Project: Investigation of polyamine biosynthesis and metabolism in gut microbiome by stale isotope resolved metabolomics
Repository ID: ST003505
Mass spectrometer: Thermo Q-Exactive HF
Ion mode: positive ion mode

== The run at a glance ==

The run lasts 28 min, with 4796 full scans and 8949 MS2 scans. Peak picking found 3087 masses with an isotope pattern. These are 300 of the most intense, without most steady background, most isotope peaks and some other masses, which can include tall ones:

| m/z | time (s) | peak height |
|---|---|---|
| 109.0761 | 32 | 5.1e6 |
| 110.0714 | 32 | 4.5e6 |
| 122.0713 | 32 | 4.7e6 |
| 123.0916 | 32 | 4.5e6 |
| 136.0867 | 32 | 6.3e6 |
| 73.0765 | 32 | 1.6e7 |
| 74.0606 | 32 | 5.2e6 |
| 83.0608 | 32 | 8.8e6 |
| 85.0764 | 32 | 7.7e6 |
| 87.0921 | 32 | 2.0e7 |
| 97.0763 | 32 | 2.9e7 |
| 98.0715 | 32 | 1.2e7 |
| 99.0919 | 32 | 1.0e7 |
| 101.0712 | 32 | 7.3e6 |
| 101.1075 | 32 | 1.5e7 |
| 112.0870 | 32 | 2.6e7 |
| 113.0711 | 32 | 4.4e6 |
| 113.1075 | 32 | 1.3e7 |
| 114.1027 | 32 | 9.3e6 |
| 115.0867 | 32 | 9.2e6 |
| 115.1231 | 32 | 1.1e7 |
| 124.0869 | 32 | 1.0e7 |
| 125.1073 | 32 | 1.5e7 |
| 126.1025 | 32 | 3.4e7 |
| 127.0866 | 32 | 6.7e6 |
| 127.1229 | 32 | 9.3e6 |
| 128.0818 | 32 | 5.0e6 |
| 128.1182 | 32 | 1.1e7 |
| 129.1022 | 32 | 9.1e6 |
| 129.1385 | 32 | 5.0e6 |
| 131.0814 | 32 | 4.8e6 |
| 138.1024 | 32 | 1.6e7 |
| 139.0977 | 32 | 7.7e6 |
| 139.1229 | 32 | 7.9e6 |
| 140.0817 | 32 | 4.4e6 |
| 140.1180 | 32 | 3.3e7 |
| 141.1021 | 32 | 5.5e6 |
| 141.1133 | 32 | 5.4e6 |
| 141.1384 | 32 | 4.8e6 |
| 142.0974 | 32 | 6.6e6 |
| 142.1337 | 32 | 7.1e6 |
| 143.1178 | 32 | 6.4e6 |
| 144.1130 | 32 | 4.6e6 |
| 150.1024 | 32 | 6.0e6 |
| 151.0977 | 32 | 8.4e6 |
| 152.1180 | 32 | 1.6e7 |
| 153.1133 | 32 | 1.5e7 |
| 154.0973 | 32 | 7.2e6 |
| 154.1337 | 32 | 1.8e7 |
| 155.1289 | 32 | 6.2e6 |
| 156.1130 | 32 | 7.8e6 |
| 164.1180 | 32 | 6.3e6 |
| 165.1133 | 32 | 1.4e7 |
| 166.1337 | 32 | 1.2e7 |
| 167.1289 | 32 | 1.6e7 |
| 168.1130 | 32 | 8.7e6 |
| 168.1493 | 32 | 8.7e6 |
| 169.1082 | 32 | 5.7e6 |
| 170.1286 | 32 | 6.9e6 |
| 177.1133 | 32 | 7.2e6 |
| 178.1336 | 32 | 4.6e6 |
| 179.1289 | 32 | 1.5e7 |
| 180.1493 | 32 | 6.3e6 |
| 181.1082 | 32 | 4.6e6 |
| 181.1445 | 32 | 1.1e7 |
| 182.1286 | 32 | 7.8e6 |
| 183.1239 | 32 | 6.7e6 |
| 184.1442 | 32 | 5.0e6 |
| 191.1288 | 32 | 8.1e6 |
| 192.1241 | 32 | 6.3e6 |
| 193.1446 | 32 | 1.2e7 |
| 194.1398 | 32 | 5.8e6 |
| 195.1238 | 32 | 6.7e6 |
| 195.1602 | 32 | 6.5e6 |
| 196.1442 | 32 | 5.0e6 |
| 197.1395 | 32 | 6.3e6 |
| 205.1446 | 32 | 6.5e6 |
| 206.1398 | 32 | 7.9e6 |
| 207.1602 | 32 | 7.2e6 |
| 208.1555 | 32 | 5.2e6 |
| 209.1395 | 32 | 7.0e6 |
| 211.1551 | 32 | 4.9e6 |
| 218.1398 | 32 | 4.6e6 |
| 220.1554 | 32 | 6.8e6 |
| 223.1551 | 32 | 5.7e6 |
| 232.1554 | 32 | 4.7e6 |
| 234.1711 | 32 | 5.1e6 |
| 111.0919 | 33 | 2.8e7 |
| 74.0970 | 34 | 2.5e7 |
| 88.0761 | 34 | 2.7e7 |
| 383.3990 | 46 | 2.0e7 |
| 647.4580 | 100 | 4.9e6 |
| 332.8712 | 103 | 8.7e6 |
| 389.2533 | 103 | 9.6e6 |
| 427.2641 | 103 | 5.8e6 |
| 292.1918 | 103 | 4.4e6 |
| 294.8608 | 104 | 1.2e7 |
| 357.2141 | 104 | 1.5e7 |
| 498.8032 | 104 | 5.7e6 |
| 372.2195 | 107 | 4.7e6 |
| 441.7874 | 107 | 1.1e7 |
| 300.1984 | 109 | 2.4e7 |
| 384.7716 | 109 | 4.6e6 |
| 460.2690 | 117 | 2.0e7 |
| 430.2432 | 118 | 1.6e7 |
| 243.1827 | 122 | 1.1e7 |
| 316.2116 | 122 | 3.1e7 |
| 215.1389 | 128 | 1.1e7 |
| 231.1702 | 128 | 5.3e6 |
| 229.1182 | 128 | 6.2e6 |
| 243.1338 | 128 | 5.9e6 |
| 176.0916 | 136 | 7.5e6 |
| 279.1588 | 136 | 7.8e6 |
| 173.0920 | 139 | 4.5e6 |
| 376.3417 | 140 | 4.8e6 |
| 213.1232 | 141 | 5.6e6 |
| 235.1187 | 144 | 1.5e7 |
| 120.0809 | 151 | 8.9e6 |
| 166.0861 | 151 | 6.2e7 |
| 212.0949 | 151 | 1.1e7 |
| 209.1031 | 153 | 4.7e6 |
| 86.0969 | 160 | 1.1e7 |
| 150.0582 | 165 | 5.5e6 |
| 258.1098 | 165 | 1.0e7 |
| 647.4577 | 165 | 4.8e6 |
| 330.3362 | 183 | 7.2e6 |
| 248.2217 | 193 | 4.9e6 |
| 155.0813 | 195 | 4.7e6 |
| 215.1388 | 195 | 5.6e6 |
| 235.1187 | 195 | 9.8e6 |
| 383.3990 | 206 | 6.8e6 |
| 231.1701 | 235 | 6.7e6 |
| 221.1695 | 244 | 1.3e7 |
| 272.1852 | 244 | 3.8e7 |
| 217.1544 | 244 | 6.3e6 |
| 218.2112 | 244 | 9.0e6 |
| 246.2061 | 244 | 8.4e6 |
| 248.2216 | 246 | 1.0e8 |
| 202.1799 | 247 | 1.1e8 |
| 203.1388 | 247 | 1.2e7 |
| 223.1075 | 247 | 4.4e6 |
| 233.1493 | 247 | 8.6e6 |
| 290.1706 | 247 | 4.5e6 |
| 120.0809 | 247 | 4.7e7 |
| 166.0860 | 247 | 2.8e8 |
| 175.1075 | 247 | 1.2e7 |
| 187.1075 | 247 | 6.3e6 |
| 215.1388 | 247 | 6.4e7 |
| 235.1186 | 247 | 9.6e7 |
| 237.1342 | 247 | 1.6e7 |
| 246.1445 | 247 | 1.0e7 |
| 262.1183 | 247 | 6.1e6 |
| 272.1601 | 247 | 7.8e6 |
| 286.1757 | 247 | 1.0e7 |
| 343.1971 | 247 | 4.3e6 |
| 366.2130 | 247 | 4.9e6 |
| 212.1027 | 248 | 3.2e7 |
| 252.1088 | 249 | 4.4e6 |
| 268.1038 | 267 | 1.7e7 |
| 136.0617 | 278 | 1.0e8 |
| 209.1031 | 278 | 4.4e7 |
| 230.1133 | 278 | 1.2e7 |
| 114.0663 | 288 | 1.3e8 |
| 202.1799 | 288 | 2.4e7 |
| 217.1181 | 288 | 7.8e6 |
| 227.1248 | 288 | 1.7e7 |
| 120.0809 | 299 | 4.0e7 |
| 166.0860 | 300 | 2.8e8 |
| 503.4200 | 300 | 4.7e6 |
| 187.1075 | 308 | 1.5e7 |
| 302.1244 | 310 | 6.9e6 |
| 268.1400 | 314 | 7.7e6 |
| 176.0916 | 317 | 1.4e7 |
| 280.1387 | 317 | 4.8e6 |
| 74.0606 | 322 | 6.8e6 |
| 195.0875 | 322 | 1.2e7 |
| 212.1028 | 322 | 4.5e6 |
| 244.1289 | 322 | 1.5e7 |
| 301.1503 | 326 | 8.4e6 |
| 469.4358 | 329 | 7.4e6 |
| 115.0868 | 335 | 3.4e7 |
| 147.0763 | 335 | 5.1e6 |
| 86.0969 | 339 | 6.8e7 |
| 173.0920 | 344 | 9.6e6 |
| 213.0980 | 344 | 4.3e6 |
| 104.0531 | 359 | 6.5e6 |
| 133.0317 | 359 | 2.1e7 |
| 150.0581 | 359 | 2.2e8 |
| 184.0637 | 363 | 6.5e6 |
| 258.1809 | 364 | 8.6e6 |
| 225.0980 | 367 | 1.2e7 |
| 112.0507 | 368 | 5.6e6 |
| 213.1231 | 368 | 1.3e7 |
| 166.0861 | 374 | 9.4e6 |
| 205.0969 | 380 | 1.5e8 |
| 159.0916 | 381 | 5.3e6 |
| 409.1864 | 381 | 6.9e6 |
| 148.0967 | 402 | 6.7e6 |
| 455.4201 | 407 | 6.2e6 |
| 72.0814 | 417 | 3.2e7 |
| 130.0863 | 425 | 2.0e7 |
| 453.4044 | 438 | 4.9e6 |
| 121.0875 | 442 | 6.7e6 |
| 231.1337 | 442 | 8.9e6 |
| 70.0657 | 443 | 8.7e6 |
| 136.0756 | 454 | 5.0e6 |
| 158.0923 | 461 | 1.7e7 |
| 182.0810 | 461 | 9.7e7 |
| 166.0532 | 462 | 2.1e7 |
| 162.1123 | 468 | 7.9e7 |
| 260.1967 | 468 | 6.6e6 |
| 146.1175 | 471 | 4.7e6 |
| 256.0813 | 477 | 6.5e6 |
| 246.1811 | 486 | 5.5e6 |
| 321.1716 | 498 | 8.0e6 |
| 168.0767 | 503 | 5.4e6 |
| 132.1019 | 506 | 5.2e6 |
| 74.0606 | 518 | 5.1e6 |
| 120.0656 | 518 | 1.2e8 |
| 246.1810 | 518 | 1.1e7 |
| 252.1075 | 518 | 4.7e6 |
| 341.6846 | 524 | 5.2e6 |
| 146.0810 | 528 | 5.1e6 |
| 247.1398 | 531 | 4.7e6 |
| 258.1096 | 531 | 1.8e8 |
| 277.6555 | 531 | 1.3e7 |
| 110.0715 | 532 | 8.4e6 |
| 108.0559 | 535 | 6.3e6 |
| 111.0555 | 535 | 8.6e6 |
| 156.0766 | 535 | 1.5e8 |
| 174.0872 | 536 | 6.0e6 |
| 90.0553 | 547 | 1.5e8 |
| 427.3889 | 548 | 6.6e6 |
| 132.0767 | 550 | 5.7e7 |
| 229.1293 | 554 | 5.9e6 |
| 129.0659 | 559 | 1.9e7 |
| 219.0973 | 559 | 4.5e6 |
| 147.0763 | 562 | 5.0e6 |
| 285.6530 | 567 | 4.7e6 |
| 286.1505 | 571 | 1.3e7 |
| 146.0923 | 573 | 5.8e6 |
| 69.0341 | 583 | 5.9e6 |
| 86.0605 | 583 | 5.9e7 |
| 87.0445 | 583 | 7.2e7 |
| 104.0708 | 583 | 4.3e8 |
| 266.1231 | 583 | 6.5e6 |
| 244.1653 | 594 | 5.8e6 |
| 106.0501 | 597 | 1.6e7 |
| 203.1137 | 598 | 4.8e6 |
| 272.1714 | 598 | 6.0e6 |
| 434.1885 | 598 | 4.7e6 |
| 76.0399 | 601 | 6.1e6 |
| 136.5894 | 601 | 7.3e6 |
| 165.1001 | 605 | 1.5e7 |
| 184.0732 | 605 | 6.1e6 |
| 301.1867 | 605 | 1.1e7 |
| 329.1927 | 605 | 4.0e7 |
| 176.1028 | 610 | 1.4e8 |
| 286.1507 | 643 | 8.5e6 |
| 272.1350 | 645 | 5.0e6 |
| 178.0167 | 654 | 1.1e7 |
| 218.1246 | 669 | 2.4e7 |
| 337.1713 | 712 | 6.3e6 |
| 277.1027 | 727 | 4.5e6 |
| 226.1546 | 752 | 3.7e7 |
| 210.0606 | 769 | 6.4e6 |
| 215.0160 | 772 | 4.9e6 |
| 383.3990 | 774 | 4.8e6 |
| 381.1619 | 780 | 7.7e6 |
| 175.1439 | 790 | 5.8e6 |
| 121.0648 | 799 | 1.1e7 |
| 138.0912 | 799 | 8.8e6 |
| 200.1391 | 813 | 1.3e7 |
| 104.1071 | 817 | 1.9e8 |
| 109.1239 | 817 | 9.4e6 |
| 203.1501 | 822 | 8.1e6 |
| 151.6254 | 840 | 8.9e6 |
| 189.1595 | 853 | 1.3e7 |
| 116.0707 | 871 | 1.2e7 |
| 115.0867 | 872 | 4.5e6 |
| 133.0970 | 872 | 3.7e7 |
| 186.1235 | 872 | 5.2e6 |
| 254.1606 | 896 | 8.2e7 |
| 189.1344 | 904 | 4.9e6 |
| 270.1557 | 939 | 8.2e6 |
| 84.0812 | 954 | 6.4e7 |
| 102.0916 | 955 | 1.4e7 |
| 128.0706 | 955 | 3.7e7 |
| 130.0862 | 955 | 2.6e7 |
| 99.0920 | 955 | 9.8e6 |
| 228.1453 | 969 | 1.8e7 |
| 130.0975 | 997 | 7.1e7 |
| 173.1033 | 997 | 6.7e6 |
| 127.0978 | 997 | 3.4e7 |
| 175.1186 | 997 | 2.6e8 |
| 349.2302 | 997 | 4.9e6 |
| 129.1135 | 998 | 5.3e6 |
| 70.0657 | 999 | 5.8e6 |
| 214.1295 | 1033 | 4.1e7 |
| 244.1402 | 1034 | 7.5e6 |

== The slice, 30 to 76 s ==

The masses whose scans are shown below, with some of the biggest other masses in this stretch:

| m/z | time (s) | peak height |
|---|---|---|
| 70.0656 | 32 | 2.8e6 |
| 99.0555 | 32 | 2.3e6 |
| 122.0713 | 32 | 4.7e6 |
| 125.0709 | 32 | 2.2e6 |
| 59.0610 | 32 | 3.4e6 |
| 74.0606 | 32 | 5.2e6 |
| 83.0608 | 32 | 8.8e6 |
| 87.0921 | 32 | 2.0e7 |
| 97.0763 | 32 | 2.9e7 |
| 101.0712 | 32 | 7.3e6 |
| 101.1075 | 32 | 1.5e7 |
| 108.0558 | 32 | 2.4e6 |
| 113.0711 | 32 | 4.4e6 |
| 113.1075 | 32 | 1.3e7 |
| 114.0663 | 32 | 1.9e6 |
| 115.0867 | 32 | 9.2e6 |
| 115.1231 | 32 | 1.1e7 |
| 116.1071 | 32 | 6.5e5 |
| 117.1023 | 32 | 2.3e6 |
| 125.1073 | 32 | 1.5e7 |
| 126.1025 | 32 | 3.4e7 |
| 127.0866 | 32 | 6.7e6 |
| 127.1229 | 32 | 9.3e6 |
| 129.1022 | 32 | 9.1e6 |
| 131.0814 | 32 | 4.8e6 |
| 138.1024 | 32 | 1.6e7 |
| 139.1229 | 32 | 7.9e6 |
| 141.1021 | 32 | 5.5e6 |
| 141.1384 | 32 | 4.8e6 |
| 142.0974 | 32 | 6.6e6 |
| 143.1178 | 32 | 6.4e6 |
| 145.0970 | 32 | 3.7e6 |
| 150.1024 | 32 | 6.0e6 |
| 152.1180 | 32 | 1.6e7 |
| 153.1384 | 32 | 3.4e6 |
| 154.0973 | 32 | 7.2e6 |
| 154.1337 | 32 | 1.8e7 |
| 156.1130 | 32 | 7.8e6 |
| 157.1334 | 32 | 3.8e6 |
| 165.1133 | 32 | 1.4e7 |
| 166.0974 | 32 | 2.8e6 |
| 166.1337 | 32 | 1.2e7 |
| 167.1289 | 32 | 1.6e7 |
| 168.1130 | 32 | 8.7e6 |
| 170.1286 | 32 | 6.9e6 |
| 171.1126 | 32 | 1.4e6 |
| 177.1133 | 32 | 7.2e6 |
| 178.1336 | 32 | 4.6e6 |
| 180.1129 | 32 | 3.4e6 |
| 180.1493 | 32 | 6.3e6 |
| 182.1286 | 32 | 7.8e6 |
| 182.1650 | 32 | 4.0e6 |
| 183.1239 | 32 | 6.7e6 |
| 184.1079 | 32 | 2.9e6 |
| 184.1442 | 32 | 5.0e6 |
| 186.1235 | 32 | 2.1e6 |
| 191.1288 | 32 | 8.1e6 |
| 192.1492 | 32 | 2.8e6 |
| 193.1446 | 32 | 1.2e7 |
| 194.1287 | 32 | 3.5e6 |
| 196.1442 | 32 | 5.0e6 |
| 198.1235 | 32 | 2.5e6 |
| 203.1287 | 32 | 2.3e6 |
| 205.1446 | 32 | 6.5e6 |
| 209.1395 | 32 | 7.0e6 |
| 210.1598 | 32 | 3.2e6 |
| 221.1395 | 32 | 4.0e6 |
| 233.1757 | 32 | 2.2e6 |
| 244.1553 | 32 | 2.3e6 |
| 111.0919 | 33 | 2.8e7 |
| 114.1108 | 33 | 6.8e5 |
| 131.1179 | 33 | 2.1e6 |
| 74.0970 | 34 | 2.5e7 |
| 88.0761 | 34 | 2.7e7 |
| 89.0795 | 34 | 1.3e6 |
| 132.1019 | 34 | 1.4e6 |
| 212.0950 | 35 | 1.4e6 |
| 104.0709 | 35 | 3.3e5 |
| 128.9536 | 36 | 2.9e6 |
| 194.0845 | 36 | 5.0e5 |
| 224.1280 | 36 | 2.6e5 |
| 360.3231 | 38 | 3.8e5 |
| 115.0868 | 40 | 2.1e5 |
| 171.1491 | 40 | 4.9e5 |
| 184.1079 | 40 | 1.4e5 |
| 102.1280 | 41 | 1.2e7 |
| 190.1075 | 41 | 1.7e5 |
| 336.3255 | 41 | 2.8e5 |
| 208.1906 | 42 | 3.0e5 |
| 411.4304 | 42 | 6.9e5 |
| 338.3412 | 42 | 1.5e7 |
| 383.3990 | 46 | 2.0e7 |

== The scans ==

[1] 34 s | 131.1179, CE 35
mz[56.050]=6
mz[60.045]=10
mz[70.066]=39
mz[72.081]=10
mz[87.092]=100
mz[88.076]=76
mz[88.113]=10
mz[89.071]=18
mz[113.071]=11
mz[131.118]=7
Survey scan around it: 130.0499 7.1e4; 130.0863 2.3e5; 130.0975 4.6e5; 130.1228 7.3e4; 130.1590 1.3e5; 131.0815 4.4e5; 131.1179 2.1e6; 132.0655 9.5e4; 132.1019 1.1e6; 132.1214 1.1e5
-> Ion C6H15N2O+, likely [M+H]+ of C6H14N2O; structure open. Estimated probability 0.82.

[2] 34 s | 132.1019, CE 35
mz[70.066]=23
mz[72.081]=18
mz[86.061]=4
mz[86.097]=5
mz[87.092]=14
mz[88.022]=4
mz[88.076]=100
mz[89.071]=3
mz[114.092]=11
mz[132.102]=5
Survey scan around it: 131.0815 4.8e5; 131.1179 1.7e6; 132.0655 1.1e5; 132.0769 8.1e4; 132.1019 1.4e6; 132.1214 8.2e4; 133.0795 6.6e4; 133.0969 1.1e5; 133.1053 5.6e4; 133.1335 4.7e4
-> Ion C6H14NO2+, likely [M+H]+ of C6H13NO2; structure open. Estimated probability 0.84.
Structure candidates for C6H13NO2 [M+H]+, most likely first:
4-(2-Hydroxyethyl)morpholine, OCCN1CCOCC1: 0.17
not listed: 0.83

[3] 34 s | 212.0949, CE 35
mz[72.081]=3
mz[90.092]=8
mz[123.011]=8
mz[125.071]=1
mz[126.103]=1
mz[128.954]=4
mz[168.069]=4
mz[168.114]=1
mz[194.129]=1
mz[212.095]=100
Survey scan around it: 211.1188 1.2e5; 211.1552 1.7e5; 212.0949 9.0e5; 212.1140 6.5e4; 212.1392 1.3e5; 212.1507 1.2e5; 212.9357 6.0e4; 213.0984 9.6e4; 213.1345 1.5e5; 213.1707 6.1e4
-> Ion formula C7H18NO4S+; adduct and structure open. Estimated probability 1.00. Class: Organic sulfonic acids and derivatives.

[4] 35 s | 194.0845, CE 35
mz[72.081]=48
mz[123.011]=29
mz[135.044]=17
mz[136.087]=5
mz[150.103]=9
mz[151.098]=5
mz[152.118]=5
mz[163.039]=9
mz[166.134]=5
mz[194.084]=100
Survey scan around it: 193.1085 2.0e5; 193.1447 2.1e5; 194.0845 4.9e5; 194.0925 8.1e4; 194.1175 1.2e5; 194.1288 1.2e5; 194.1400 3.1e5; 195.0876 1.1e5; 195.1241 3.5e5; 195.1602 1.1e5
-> Fragments with one fitting formula: 72.081 C4H10N+. Formula: undetermined. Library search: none. The spectrum may be mixed.

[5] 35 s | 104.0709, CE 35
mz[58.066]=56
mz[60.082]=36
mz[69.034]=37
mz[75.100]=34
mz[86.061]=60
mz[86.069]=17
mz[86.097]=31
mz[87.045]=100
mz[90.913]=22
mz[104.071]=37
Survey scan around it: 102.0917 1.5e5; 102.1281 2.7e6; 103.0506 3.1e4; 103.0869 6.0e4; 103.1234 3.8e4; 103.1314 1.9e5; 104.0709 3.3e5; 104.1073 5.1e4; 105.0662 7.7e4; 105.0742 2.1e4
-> Precursor loses NH3 to 87.045, H2O to 86.061, H2O + NH3 to 69.034, CH2O2 to 58.066. Ion C4H10NO2+, likely [M+H]+ of C4H9NO2; structure open. Estimated probability 0.88.
Structure candidates for C4H9NO2 [M+H]+, most likely first:
gamma-Aminobutyric acid, NCCCC(=O)O: 0.35
not listed: 0.65

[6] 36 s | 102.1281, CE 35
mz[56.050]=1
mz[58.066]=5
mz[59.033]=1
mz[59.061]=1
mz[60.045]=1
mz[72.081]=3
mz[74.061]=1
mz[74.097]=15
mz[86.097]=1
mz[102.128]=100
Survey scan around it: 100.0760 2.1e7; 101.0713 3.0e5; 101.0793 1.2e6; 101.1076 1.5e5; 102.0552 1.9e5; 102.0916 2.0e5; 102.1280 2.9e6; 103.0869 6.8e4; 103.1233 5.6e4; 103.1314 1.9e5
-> Precursor loses C2H4 to 74.097. [M+H]+ of C6H15N; best candidate, uncertain: Triethylamine, CCN(CC)CC. Estimated probability 0.54. Class: Organonitrogen compounds.
Structure candidates for C6H15N [M+H]+, most likely first:
Triethylamine, CCN(CC)CC: 0.54
not listed: 0.46

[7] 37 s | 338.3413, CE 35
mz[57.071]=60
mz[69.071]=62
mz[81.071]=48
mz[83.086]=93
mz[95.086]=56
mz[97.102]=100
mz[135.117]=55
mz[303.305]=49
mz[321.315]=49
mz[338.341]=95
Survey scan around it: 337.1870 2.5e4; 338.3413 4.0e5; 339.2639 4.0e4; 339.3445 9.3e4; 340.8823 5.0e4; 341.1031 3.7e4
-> Ion formula C22H44NO+; adduct and structure open. Estimated probability 1.00. Class: Fatty Acyls.

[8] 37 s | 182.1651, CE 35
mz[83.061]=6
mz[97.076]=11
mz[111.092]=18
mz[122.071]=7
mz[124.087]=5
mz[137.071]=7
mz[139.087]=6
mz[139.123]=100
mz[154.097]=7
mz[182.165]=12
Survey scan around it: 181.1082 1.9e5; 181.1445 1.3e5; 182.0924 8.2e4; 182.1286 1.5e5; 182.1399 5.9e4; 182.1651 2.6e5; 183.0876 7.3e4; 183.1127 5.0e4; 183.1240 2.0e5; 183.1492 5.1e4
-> Ion C10H20N3+, likely [M+H]+ of C10H19N3; structure open. Estimated probability 0.76. The spectrum may be mixed.

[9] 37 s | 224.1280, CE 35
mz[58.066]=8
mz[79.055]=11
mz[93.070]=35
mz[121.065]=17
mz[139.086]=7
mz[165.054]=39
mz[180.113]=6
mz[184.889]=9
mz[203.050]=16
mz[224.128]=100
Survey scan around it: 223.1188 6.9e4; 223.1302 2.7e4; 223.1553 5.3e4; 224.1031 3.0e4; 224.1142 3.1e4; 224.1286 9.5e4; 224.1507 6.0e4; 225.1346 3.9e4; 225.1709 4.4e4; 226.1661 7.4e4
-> Precursor loses C3H9N to 165.054. Tentative composition C12H18NO3+. Estimated probability 0.79. The spectrum may be mixed.

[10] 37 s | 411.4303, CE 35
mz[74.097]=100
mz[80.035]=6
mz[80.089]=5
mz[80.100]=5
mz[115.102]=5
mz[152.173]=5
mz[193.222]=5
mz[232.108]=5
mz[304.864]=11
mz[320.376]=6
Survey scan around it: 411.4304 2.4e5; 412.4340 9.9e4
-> Fragments with one fitting formula: 74.097 C4H12N+. Ranked ion formulas (unconfirmed): C26H55N2O+ 0.25. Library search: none.

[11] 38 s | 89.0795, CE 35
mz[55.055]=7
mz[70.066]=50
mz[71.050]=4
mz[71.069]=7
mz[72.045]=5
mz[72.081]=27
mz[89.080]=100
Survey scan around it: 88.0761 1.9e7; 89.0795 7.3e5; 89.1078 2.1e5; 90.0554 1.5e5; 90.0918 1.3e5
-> Formula: undetermined. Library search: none.

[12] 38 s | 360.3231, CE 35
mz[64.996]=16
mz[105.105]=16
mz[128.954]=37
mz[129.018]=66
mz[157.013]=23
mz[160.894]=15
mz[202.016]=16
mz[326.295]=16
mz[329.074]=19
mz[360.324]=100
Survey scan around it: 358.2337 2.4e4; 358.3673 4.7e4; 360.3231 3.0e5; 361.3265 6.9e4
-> Ion formula C22H43NNaO+; adduct and structure open. Another ion of the same compound would help confirm this.

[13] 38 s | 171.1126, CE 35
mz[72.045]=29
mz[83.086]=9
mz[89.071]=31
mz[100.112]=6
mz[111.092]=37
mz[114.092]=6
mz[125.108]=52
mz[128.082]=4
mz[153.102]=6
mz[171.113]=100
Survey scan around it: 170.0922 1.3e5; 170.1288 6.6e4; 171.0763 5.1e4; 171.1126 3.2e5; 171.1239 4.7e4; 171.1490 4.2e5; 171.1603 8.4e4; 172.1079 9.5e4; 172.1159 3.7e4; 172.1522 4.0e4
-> Precursor loses CH2O2 to 125.108, C2H4O2 to 111.092. Ion C8H15N2O2+, likely [M+H]+ of C8H14N2O2; structure open. Estimated probability 0.70. The spectrum may be mixed.

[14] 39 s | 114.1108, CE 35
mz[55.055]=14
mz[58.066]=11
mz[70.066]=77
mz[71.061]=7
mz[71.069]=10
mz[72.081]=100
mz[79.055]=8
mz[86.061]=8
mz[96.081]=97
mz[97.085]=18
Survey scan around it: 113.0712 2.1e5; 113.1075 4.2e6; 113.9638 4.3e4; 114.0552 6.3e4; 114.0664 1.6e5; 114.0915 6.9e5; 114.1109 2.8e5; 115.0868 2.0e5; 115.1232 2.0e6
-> Ion C6H13N2+, likely [M+H]+ of C6H12N2; structure open. The selected precursor is its M+1 isotope peak. Estimated probability 0.85. The spectrum may be mixed.

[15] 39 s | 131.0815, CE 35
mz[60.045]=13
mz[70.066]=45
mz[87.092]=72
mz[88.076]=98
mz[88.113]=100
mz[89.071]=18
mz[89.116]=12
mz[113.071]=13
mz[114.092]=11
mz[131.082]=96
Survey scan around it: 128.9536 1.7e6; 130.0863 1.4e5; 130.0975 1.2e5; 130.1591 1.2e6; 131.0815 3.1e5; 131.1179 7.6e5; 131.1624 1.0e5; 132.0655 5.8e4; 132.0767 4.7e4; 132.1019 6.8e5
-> Precursor loses HNCO to 88.076, CO2 to 87.092. Ion C5H11N2O2+, likely [M+H]+ of C5H10N2O2; structure open. Estimated probability 0.74. The spectrum may be mixed.
Structure candidates for C5H10N2O2 [M+H]+, most likely first:
4-(hydroxymethyl)-5-methylimidazolidin-2-one, CC1NC(=O)NC1CO: 0.16
4-hydroxy-1-methyl-1,3-diazinan-2-one, CN1CCC(O)NC1=O: 0.11
not listed: 0.73

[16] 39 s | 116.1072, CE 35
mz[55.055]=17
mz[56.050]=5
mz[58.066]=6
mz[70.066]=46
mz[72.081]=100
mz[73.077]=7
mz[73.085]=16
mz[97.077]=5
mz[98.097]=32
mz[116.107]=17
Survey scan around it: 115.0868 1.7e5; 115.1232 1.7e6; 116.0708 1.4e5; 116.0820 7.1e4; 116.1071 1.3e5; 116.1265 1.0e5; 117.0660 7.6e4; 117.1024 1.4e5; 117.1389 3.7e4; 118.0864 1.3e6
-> Ion formula C6H14NO+; adduct and structure open. Estimated probability 1.00.

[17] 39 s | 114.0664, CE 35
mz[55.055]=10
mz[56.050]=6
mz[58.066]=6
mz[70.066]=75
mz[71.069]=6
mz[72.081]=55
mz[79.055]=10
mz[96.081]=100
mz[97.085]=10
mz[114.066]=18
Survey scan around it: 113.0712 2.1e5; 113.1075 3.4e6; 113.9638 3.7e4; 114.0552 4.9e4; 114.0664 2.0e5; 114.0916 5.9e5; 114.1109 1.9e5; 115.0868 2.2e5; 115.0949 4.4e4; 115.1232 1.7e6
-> Ion C4H8N3O+, likely [M+H]+ of C4H7N3O; structure open. The spectrum may be mixed.

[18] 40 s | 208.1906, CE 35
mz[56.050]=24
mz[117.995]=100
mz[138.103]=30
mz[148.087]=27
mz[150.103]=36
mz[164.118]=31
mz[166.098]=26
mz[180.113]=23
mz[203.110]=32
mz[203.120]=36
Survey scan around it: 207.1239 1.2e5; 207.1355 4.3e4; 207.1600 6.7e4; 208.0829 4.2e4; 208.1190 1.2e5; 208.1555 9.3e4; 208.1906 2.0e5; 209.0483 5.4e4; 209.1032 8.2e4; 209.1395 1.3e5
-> Formula: undetermined. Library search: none. The spectrum may be mixed.

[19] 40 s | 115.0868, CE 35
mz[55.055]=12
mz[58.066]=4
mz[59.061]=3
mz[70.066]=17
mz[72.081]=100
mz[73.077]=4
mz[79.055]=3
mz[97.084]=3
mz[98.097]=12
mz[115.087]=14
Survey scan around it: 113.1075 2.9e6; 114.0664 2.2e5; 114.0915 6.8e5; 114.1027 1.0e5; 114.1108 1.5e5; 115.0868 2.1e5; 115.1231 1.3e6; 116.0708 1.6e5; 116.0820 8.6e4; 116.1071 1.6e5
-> Precursor loses HNCO to 72.081. Ion C5H11N2O+, likely [M+H]+ of C5H10N2O; structure open. Estimated probability 0.83. The spectrum may be mixed.

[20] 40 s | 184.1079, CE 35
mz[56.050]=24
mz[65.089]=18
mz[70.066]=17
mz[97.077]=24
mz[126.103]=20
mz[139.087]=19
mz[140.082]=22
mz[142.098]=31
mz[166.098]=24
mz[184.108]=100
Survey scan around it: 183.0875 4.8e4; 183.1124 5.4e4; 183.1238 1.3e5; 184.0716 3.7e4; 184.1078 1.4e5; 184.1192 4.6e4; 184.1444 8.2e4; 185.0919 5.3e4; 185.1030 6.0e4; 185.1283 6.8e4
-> Precursor loses H2O to 166.098, C2H2O to 142.098, CH3NO to 139.087. Ion C8H14N3O2+, likely [M+H]+ of C8H13N3O2; structure open. Estimated probability 0.72. The spectrum may be mixed.

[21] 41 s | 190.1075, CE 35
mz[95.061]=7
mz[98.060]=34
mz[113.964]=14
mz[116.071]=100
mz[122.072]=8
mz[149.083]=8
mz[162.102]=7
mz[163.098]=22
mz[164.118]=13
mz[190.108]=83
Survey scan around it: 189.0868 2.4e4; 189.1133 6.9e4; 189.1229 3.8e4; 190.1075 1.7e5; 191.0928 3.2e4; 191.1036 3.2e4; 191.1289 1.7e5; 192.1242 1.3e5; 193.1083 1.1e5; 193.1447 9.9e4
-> Precursor loses HCN to 163.098. Tentative composition C8H16NO4+. Estimated probability 0.85.

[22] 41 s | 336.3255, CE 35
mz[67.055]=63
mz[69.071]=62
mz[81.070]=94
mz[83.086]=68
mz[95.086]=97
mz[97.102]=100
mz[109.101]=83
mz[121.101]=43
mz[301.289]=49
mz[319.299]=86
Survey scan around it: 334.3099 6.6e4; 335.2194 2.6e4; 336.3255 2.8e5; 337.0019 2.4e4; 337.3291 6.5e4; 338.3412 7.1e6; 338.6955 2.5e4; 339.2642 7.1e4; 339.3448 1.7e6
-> Precursor loses H2O + NH3 to 301.289. Ion C22H42NO+, likely [M+H]+ of C22H41NO; structure open. Estimated probability 0.90.

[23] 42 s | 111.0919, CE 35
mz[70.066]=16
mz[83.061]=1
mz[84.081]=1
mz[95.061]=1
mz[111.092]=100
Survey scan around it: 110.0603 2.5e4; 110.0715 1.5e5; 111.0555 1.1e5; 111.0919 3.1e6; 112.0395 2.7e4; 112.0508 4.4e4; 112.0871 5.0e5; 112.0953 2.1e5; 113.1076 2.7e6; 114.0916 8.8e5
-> Ion formula C6H11N2+; adduct and structure open. Estimated probability 0.99.

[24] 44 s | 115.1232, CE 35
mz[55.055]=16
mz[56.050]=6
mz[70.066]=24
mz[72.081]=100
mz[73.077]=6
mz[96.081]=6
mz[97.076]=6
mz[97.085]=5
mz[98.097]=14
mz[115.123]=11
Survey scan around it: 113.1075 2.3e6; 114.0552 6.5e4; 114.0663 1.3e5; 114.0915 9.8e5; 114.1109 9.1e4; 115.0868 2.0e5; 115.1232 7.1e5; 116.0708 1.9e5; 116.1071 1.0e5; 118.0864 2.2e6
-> Precursor loses NH3 to 98.097, C2H7N to 70.066. Ion C6H15N2+, likely [M+H]+ of C6H14N2; structure open. Estimated probability 0.85.

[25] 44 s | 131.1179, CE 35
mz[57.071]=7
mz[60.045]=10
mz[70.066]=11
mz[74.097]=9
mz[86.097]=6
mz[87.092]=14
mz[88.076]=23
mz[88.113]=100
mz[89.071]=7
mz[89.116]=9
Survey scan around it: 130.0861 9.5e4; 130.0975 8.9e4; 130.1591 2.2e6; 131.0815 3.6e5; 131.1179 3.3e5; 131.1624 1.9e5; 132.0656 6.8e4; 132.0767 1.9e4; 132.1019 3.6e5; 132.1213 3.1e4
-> Precursor loses HNCO to 88.113. Ion C6H15N2O+, likely [M+H]+ of C6H14N2O; structure open. Estimated probability 0.86. The spectrum may be mixed.

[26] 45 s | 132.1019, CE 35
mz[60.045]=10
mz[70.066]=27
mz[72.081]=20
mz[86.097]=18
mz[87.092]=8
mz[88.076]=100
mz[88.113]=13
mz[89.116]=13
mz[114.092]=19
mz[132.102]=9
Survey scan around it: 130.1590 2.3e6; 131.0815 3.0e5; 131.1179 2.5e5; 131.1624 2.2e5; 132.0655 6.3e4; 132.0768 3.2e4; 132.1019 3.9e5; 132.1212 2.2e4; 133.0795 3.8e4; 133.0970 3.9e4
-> Ion C6H14NO2+, likely [M+H]+ of C6H13NO2; structure open. Estimated probability 0.82.
Structure candidates for C6H13NO2 [M+H]+, most likely first:
4-(2-Hydroxyethyl)morpholine, OCCN1CCOCC1: 0.17
not listed: 0.83

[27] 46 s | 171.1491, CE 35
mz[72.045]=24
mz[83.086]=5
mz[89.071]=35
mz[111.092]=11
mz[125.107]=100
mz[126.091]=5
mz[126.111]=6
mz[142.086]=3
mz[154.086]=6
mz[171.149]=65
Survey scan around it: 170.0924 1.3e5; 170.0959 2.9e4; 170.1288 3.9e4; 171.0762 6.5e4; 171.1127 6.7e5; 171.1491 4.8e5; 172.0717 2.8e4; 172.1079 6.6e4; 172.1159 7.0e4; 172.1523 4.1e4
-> Precursor loses C2H6O to 125.107. Ion C9H19N2O+, likely [M+H]+ of C9H18N2O; structure open. Estimated probability 0.80. The spectrum may be mixed.

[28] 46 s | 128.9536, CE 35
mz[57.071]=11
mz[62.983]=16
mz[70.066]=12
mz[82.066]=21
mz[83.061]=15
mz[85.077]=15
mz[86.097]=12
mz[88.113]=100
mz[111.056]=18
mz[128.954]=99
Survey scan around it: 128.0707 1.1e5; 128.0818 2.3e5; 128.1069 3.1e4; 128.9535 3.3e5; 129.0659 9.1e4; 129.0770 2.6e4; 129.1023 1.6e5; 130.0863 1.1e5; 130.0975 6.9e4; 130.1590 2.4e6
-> Formula: undetermined. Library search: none.

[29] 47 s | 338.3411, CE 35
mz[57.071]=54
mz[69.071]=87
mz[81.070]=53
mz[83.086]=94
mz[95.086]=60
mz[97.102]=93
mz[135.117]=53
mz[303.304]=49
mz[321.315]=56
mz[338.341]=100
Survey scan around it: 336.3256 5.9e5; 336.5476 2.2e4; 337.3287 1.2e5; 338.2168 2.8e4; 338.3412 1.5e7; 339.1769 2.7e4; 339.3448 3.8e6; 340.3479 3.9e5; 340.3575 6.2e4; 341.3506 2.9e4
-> Ion formula C22H44NO+; adduct and structure open. Estimated probability 1.00. Class: Fatty Acyls. May be an in-source fragment.

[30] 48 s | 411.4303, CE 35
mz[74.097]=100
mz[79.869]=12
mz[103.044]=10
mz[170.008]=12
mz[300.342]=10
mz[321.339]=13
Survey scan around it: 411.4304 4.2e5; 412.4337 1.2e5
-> Tentative composition C26H55N2O+. Estimated probability 0.51.

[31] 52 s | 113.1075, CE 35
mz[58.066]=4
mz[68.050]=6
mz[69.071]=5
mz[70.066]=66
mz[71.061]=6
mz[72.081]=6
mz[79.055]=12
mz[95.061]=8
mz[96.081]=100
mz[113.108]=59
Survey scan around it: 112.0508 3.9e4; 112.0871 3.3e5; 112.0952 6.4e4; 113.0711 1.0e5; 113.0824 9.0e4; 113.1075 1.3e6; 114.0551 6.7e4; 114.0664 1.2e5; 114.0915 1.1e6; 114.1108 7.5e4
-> Ion formula C6H13N2+; adduct and structure open. Estimated probability 1.00.

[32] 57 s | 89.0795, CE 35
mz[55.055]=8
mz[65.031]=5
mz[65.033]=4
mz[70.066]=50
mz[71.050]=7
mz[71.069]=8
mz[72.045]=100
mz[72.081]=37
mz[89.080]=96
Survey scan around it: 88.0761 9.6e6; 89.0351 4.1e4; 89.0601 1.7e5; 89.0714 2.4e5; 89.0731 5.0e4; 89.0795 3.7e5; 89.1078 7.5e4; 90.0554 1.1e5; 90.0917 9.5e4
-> Formula: undetermined. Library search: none. The spectrum may be mixed.

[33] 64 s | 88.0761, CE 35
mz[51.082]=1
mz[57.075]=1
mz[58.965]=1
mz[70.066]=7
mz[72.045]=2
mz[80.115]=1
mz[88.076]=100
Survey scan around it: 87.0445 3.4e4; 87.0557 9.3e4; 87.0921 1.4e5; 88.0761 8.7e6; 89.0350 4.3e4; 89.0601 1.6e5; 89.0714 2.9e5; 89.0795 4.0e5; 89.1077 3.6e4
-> Precursor loses H2O to 70.066. Fragments with one fitting formula: 72.045 C3H6NO+, 70.066 C4H8N+. Formula: undetermined. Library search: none.

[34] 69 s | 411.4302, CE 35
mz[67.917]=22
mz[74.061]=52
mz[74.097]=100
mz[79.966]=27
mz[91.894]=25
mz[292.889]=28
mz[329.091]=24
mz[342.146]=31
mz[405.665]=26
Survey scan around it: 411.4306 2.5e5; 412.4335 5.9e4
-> Fragments with one fitting formula: 74.097 C4H12N+, 74.061 C3H8NO+. Formula: undetermined. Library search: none.

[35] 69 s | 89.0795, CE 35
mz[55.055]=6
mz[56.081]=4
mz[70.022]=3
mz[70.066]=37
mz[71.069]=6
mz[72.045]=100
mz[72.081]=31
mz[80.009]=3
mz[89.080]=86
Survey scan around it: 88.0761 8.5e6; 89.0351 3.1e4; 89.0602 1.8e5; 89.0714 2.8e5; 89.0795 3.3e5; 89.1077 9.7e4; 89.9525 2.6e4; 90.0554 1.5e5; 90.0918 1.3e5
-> Formula: undetermined. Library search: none. The spectrum may be mixed.

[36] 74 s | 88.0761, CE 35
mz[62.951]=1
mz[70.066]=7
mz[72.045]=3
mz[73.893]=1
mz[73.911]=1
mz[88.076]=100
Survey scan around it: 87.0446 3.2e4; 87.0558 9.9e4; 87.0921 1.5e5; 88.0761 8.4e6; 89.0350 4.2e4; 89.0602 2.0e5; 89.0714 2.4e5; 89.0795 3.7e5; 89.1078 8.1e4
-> Precursor loses H2O to 70.066. Fragments with one fitting formula: 72.045 C3H6NO+, 70.066 C4H8N+. Formula: undetermined. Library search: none.

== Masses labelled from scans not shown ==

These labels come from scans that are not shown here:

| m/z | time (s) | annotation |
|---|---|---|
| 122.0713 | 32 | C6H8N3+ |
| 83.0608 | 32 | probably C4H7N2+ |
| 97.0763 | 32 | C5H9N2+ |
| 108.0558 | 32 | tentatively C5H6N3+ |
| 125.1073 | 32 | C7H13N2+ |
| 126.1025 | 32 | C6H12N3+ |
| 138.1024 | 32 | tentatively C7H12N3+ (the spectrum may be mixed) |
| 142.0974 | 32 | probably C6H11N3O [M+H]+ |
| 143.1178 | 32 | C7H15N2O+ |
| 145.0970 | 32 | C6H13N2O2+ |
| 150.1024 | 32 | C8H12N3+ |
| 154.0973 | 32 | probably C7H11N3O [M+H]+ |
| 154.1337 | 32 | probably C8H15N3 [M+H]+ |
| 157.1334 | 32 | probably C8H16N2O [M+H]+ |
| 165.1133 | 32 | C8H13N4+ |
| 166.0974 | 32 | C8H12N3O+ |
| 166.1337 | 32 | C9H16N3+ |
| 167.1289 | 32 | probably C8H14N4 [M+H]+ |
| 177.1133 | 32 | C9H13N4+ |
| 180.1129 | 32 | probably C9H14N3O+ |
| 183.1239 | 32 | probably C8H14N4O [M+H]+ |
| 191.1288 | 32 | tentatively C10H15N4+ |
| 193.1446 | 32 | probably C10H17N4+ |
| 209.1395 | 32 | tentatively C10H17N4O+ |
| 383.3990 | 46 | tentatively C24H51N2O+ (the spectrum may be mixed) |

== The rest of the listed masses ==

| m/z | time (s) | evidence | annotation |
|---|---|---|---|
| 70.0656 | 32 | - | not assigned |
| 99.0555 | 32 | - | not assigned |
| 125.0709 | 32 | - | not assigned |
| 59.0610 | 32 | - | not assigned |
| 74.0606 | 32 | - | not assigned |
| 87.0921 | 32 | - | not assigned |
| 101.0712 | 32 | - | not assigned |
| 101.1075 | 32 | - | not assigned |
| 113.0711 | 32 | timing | probably [M+H-H2O]+ of the molecule that gives 131.0814 (C5H10N2O2) |
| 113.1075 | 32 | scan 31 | C6H13N2+ |
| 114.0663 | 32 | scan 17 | probably C4H7N3O [M+H]+ (the spectrum may be mixed) |
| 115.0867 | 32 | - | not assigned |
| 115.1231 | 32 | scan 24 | probably C6H14N2 [M+H]+ |
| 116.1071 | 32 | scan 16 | C6H14NO+ |
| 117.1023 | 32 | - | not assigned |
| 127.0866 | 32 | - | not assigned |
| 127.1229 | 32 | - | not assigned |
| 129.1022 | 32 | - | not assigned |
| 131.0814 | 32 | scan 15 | probably C5H10N2O2 [M+H]+ (the spectrum may be mixed) |
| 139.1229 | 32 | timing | probably [M+H-H2O]+ of the molecule that gives 157.1334 (C8H16N2O) |
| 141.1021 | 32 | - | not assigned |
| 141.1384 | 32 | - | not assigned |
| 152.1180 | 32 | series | likely a PEG-type polymer or detergent, one of a series 44.026 Da apart in neutral mass |
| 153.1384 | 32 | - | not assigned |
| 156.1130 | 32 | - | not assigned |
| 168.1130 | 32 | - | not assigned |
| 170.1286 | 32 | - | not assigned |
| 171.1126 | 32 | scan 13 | probably C8H14N2O2 [M+H]+ (the spectrum may be mixed) |
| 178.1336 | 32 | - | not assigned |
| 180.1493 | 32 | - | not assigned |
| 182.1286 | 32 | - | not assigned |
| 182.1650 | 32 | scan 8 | probably C10H19N3 [M+H]+ (the spectrum may be mixed) |
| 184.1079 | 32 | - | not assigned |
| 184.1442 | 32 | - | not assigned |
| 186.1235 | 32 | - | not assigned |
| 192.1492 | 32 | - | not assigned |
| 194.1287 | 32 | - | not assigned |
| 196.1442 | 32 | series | likely a PEG-type polymer or detergent, one of a series 44.026 Da apart in neutral mass |
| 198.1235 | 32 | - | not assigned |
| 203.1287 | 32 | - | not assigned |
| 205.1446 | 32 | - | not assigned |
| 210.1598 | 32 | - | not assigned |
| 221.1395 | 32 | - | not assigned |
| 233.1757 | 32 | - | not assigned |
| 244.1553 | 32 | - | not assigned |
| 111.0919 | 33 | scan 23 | C6H11N2+ |
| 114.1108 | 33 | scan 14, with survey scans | probably an isotope peak of 113.1075 |
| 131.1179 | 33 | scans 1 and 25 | probably C6H14N2O [M+H]+ |
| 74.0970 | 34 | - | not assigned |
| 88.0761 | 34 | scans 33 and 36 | not assigned |
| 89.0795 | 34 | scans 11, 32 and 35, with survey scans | probably an isotope peak of 88.0761 |
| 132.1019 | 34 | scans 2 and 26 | probably C6H13NO2 [M+H]+ |
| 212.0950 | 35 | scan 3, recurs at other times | C7H18NO4S+ (perhaps background, or a peak's tail) |
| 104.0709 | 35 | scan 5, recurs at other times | probably C4H9NO2 [M+H]+ (perhaps background, or a peak's tail) |
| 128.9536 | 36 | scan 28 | not assigned |
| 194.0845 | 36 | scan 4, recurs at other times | not assigned (perhaps background, or a peak's tail) |
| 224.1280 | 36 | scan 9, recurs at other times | tentatively C12H18NO3+ (the spectrum may be mixed) (perhaps background, or a peak's tail) |
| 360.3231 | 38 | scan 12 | probably C22H43NNaO+ |
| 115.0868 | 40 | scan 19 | probably C5H10N2O [M+H]+ (the spectrum may be mixed) |
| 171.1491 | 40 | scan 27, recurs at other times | probably C9H18N2O [M+H]+ (the spectrum may be mixed) (perhaps background, or a peak's tail) |
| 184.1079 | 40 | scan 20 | probably C8H13N3O2 [M+H]+ (the spectrum may be mixed) |
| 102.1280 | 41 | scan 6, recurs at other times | tentatively Triethylamine, C6H15N [M+H]+, usually a lab contaminant (perhaps background, or a peak's tail) |
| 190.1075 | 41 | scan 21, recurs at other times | tentatively C8H16NO4+ (perhaps background, or a peak's tail) |
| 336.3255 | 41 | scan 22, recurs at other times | probably C22H41NO [M+H]+ (perhaps background, or a peak's tail) |
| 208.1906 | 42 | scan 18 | not assigned |
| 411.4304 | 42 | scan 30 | tentatively C26H55N2O+ |
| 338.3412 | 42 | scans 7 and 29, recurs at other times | C22H44NO+ (perhaps background, or a peak's tail) |

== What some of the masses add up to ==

- At 32 s, 2 masses probably come from one molecule, C5H10N2O2: 131.0814 [M+H]+ and 113.0711 [M+H-H2O]+.
- At 32 s, 2 masses probably come from one molecule, C8H16N2O: 157.1334 [M+H]+ and 139.1229 [M+H-H2O]+.